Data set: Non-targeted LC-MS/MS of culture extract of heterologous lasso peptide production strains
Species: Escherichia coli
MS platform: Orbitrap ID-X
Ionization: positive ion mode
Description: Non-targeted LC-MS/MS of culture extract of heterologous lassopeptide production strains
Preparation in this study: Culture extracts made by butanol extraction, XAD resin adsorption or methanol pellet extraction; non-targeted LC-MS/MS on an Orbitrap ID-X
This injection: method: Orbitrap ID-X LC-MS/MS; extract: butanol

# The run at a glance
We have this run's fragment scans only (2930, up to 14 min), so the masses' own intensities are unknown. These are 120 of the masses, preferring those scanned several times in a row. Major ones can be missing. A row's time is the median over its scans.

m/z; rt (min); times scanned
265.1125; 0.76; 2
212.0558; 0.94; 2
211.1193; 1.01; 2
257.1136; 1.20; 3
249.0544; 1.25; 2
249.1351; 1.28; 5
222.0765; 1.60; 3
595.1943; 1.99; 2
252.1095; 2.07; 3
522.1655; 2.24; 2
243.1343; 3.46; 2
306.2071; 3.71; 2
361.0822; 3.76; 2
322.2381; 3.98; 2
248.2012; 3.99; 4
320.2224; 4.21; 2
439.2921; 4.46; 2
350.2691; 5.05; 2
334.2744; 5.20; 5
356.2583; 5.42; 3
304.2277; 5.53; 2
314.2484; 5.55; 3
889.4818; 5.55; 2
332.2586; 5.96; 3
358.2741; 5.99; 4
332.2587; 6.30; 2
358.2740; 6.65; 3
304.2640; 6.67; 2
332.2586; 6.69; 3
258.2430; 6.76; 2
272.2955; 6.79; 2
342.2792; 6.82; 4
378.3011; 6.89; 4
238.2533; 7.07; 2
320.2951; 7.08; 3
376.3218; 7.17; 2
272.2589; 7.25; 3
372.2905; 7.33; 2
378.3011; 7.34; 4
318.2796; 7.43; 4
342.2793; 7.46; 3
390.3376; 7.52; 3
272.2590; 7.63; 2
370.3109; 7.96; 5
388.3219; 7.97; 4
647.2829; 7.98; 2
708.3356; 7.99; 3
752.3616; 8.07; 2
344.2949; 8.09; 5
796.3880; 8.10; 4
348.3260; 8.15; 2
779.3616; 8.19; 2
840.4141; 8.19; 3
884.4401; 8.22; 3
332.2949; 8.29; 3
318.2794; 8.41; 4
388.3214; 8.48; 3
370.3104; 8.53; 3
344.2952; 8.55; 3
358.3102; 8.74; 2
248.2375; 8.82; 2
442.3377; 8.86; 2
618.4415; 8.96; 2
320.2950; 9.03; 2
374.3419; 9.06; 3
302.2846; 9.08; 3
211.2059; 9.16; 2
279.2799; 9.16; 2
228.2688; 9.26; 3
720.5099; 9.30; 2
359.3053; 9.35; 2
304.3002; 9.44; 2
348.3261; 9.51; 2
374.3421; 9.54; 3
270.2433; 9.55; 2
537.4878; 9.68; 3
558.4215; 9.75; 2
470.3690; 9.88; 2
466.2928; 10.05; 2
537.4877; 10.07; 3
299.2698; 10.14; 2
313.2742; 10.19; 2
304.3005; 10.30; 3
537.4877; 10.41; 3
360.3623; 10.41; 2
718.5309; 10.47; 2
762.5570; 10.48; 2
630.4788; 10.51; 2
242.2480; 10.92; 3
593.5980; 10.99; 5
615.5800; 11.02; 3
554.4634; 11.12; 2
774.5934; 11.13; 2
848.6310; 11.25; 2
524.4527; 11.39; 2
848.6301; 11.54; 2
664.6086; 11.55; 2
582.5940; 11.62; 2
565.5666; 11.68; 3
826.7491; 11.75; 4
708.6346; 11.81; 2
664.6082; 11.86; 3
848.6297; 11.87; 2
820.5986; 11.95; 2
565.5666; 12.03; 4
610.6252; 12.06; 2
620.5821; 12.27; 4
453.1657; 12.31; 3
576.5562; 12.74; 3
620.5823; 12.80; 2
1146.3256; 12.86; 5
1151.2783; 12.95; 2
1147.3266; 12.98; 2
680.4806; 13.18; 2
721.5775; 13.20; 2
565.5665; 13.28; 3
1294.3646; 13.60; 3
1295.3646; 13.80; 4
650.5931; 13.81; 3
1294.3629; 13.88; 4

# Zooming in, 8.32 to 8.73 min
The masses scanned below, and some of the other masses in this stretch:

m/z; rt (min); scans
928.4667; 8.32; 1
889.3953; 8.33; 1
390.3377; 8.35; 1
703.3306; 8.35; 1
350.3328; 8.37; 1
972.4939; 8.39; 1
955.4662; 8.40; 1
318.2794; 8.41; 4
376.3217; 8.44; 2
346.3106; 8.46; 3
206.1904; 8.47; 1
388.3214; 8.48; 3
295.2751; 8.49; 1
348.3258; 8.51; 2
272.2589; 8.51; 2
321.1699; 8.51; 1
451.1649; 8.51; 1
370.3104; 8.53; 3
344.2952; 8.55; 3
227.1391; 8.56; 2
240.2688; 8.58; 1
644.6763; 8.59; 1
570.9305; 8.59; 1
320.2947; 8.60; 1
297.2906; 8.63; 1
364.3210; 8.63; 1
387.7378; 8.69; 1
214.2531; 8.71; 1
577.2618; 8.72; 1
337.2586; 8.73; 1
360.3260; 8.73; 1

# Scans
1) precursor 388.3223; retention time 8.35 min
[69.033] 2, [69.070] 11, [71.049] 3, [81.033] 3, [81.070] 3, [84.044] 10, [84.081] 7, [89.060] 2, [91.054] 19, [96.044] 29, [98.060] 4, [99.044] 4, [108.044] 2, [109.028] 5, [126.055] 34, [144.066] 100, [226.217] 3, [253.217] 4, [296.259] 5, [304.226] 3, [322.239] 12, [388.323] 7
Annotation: By mass alone: 144.066 C6H10NO3+, 126.055 C6H8NO2+, 96.044 C5H6NO+, 91.054 C7H7+, 69.070 C5H9+. No formula scored well. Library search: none.

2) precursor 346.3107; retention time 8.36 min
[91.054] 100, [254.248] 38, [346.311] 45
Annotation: Ion C23H40NO+, likely [M]+ of C23H40NO; structure open. (p = 0.89). Likely class: Benzene and substituted derivatives.
Chance of each structure for C23H40NO [M]+:
- CC(=O)CCCCCCCCCCCC[N+](C)(C)Cc1ccccc1 6%
- CCCCCCCCCCCC(=O)CC[N+](C)(C)Cc1ccccc1 (in silico) 4%
- CCCCCCCCC(=O)CCCCC[N+](C)(C)Cc1ccccc1 (in silico) 3%
- none of these 87%

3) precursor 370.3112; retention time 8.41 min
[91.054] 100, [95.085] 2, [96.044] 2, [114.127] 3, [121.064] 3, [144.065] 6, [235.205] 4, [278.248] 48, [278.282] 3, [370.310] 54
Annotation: Ion formula probably C25H40NO+. (p = 0.69).
Chance of each structure for C25H40NO [M]+:
- C[N+](C)(CCCCCCCCCCCCc1ccco1)Cc1ccccc1 (in silico) 10%
- none of these 90%

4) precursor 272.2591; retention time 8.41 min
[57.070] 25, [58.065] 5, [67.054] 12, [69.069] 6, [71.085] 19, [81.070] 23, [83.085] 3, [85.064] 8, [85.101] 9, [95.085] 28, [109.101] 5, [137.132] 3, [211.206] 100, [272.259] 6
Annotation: The ion is C16H34NO2+. (p = 1.00)

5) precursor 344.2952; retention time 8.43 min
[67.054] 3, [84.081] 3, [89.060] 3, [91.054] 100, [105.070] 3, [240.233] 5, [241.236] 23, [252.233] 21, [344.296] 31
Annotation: The ion is C23H38NO+. (p = 1.00)

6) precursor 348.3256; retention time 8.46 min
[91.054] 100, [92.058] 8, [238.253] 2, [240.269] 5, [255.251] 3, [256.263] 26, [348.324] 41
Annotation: Ion C23H42NO+, likely [M]+ of C23H42NO; structure open. (p = 0.90). Likely class: Benzene and substituted derivatives.
Chance of each structure for C23H42NO [M]+:
- CCCCCCCCCCCCC(O)C[N+](C)(C)Cc1ccccc1 (in silico) 16%
- none of these 84%

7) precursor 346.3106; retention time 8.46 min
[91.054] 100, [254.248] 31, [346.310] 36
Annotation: Ion C23H40NO+, likely [M]+ of C23H40NO; structure open. (p = 0.89). Likely class: Benzene and substituted derivatives.
Chance of each structure for C23H40NO [M]+:
- CC(=O)CCCCCCCCCCCC[N+](C)(C)Cc1ccccc1 6%
- CCCCCCCCCCCC(=O)CC[N+](C)(C)Cc1ccccc1 (in silico) 4%
- CCCCCCCCC(=O)CCCCC[N+](C)(C)Cc1ccccc1 (in silico) 3%
- none of these 87%

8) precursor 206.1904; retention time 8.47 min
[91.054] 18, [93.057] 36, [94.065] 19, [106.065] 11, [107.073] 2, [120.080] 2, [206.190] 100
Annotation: Ion C14H24N+, likely [M+H]+ of C14H23N; structure open. (p = 0.97). Likely class: Pyridines and derivatives.
Chance of each structure for C14H23N [M+H]+:
- 4-nonylpyridine, CCCCCCCCCc1ccncc1 4%
- 3-nonylpyridine, CCCCCCCCCc1cccnc1 4%
- 4-octylaniline, CCCCCCCCc1ccc(N)cc1 4%
- none of these 88%

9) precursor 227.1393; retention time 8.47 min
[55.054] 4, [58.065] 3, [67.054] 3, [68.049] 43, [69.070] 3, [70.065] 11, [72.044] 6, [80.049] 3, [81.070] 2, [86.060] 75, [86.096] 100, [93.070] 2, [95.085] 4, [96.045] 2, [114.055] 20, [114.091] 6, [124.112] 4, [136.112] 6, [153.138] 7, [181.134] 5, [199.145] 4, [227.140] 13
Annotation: [M+H]+ of C11H18N2O3. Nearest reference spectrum cyclo(L-Leu-L-4-Hyp), CC(C)CC1NC(=O)C2CC(O)CN2C1=O; the fit is partial, so an isomer is as likely. Class: Carboxylic acids and derivatives.

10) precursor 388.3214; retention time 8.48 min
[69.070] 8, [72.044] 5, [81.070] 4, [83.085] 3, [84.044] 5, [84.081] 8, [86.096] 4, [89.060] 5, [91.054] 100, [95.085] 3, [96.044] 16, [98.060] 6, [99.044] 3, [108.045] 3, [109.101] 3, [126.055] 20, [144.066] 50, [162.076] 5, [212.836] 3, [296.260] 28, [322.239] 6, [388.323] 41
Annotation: Ion formula probably C25H42NO2+. A better scan would help confirm this. (p = 0.72)

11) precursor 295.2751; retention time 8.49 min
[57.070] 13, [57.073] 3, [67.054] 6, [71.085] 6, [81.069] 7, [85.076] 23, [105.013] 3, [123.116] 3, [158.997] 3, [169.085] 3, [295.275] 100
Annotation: The ion is C18H35N2O+. (p = 0.98)

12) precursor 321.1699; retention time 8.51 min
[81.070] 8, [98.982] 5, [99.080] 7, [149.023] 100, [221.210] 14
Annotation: Ion C18H25O5+, likely [M+H]+ of C18H24O5; structure open. (p = 0.80) Likely class: Benzene and substituted derivatives.

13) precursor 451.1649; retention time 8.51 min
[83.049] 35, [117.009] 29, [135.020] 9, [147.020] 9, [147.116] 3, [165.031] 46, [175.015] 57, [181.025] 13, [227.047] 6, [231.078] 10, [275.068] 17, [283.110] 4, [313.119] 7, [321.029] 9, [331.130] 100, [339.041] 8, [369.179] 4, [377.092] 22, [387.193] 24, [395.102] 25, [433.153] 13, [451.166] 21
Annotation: Neutral losses: H2O to 433.153, C4H8 to 395.102. Ion formula probably C19H33O8P2+. (p = 0.61)

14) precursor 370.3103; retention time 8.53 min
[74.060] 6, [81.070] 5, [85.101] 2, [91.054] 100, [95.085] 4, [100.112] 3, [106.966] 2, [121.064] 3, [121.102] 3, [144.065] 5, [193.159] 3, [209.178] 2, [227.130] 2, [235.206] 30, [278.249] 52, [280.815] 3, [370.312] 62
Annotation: Ion formula probably C25H40NO+. (p = 0.69).
Chance of each structure for C25H40NO [M]+:
- C[N+](C)(CCCCCCCCCCCCc1ccco1)Cc1ccccc1 (in silico) 10%
- none of these 90%

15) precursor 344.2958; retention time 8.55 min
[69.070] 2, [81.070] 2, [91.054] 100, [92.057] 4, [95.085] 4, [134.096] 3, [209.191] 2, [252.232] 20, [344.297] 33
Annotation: The ion is C23H38NO+. (p = 1.00)

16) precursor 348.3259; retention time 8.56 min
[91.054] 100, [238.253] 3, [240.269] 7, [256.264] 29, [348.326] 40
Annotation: Ion C23H42NO+, likely [M]+ of C23H42NO; structure open. (p = 0.90). Likely class: Benzene and substituted derivatives.
Chance of each structure for C23H42NO [M]+:
- CCCCCCCCCCCCC(O)C[N+](C)(C)Cc1ccccc1 (in silico) 16%
- none of these 84%

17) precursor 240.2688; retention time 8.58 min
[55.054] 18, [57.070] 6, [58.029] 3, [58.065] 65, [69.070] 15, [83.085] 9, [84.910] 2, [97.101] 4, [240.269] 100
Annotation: The ion is C16H34N+. (p = 1.00)

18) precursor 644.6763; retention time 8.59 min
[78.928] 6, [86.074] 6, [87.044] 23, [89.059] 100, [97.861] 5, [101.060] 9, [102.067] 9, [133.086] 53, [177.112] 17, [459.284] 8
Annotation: By mass alone: 133.086 C6H13O3+, 101.060 C5H9O2+, 89.059 C4H9O2+, 87.044 C4H7O2+. No formula scored well. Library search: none.

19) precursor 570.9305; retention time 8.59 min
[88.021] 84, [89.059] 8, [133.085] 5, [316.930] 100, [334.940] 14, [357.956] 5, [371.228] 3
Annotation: By mass alone: 133.085 C6H13O3+, 89.059 C4H9O2+. No formula scored well. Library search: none.

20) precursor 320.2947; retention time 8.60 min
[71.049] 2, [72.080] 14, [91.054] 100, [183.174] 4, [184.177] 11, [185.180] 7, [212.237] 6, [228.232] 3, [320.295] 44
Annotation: Ion C21H38NO+, likely [M]+ of C21H38NO; structure open. (p = 0.89) Likely class: Benzene and substituted derivatives.

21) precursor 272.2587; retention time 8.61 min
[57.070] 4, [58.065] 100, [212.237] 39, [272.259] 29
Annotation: The ion is C16H34NO2+. May be an in-source fragment. (p = 1.00)

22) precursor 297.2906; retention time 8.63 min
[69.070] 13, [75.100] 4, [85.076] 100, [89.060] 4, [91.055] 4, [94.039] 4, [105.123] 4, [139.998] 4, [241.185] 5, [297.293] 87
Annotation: By mass alone: 85.076 C4H9N2+, 69.070 C5H9+. Candidate ion formulas, none certain: C18H37N2O+, score 0.77. If right, neutral C18H36N2O, [M+H]+. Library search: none.

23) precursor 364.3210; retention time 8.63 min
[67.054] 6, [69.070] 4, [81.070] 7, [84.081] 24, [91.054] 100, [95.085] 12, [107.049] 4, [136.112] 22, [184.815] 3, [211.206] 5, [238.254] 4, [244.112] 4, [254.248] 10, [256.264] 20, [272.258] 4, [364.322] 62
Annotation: Ion formula probably C23H42NO2+. (p = 0.87)

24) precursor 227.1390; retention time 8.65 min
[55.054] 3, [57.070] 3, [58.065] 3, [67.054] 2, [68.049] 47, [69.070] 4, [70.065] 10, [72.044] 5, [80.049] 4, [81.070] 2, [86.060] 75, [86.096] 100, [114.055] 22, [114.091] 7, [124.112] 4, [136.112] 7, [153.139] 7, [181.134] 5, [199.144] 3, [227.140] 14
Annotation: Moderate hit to cyclo(L-Leu-L-4-Hyp), CC(C)CC1NC(=O)C2CC(O)CN2C1=O; C11H18N2O3 as [M+H]+. The formula is firmer than the structure. (Carboxylic acids and derivatives)

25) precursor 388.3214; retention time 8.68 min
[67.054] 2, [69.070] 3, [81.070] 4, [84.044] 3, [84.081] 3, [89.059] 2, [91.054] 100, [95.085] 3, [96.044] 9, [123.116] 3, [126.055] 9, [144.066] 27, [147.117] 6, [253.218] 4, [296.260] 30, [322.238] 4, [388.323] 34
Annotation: Ion C25H42NO2+, likely [M]+ of C25H42NO2; structure open. (p = 0.82)

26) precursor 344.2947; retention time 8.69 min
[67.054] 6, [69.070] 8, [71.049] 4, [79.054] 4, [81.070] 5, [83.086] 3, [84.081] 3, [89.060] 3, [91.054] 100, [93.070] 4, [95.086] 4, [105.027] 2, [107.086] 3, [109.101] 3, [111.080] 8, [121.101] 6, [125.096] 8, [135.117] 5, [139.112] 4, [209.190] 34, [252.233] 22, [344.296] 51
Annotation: The ion is C23H38NO+. (p = 1.00)

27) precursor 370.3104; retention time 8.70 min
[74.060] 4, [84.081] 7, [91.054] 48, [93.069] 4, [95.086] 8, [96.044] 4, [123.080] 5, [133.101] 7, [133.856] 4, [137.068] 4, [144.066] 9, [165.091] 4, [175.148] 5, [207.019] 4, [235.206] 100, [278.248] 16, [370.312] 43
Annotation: Ion formula probably C25H40NO+. This ion alone may not settle the call. (p = 0.55)

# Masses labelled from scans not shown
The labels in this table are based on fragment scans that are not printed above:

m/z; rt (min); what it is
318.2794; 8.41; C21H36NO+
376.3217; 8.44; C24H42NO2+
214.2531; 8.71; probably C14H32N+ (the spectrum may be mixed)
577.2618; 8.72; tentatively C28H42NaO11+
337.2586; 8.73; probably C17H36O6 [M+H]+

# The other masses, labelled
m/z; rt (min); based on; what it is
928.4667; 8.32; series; likely a PEG-type polymer or detergent, one of a series with steps of C2H4O
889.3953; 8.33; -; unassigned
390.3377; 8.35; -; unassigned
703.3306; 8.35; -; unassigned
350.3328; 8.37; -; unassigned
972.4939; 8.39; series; likely a PEG-type polymer or detergent, one of a series with steps of C2H4O
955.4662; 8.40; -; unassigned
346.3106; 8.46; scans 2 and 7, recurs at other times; probably C23H40NO [M]+ (perhaps background, or a peak's tail)
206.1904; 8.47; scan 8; probably C14H23N [M+H]+
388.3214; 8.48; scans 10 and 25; probably C25H42NO2 [M]+
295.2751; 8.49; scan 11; C18H35N2O+
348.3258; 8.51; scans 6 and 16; probably C23H42NO [M]+
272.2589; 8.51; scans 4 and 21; C16H34NO2+
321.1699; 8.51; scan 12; probably C18H24O5 [M+H]+
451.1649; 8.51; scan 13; tentatively C19H33O8P2+
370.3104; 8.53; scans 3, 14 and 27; tentatively C25H40NO+
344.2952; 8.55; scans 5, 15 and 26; C23H38NO+
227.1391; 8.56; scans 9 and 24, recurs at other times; tentatively cyclo(L-Leu-L-4-Hyp) or an isomer, C11H18N2O3 [M+H]+ (perhaps background, or a peak's tail)
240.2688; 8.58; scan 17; C16H34N+
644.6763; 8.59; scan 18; unassigned
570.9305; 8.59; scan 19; unassigned
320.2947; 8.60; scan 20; probably C21H38NO [M]+
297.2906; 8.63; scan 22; unassigned
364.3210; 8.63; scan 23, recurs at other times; tentatively C23H42NO2+ (perhaps background, or a peak's tail)
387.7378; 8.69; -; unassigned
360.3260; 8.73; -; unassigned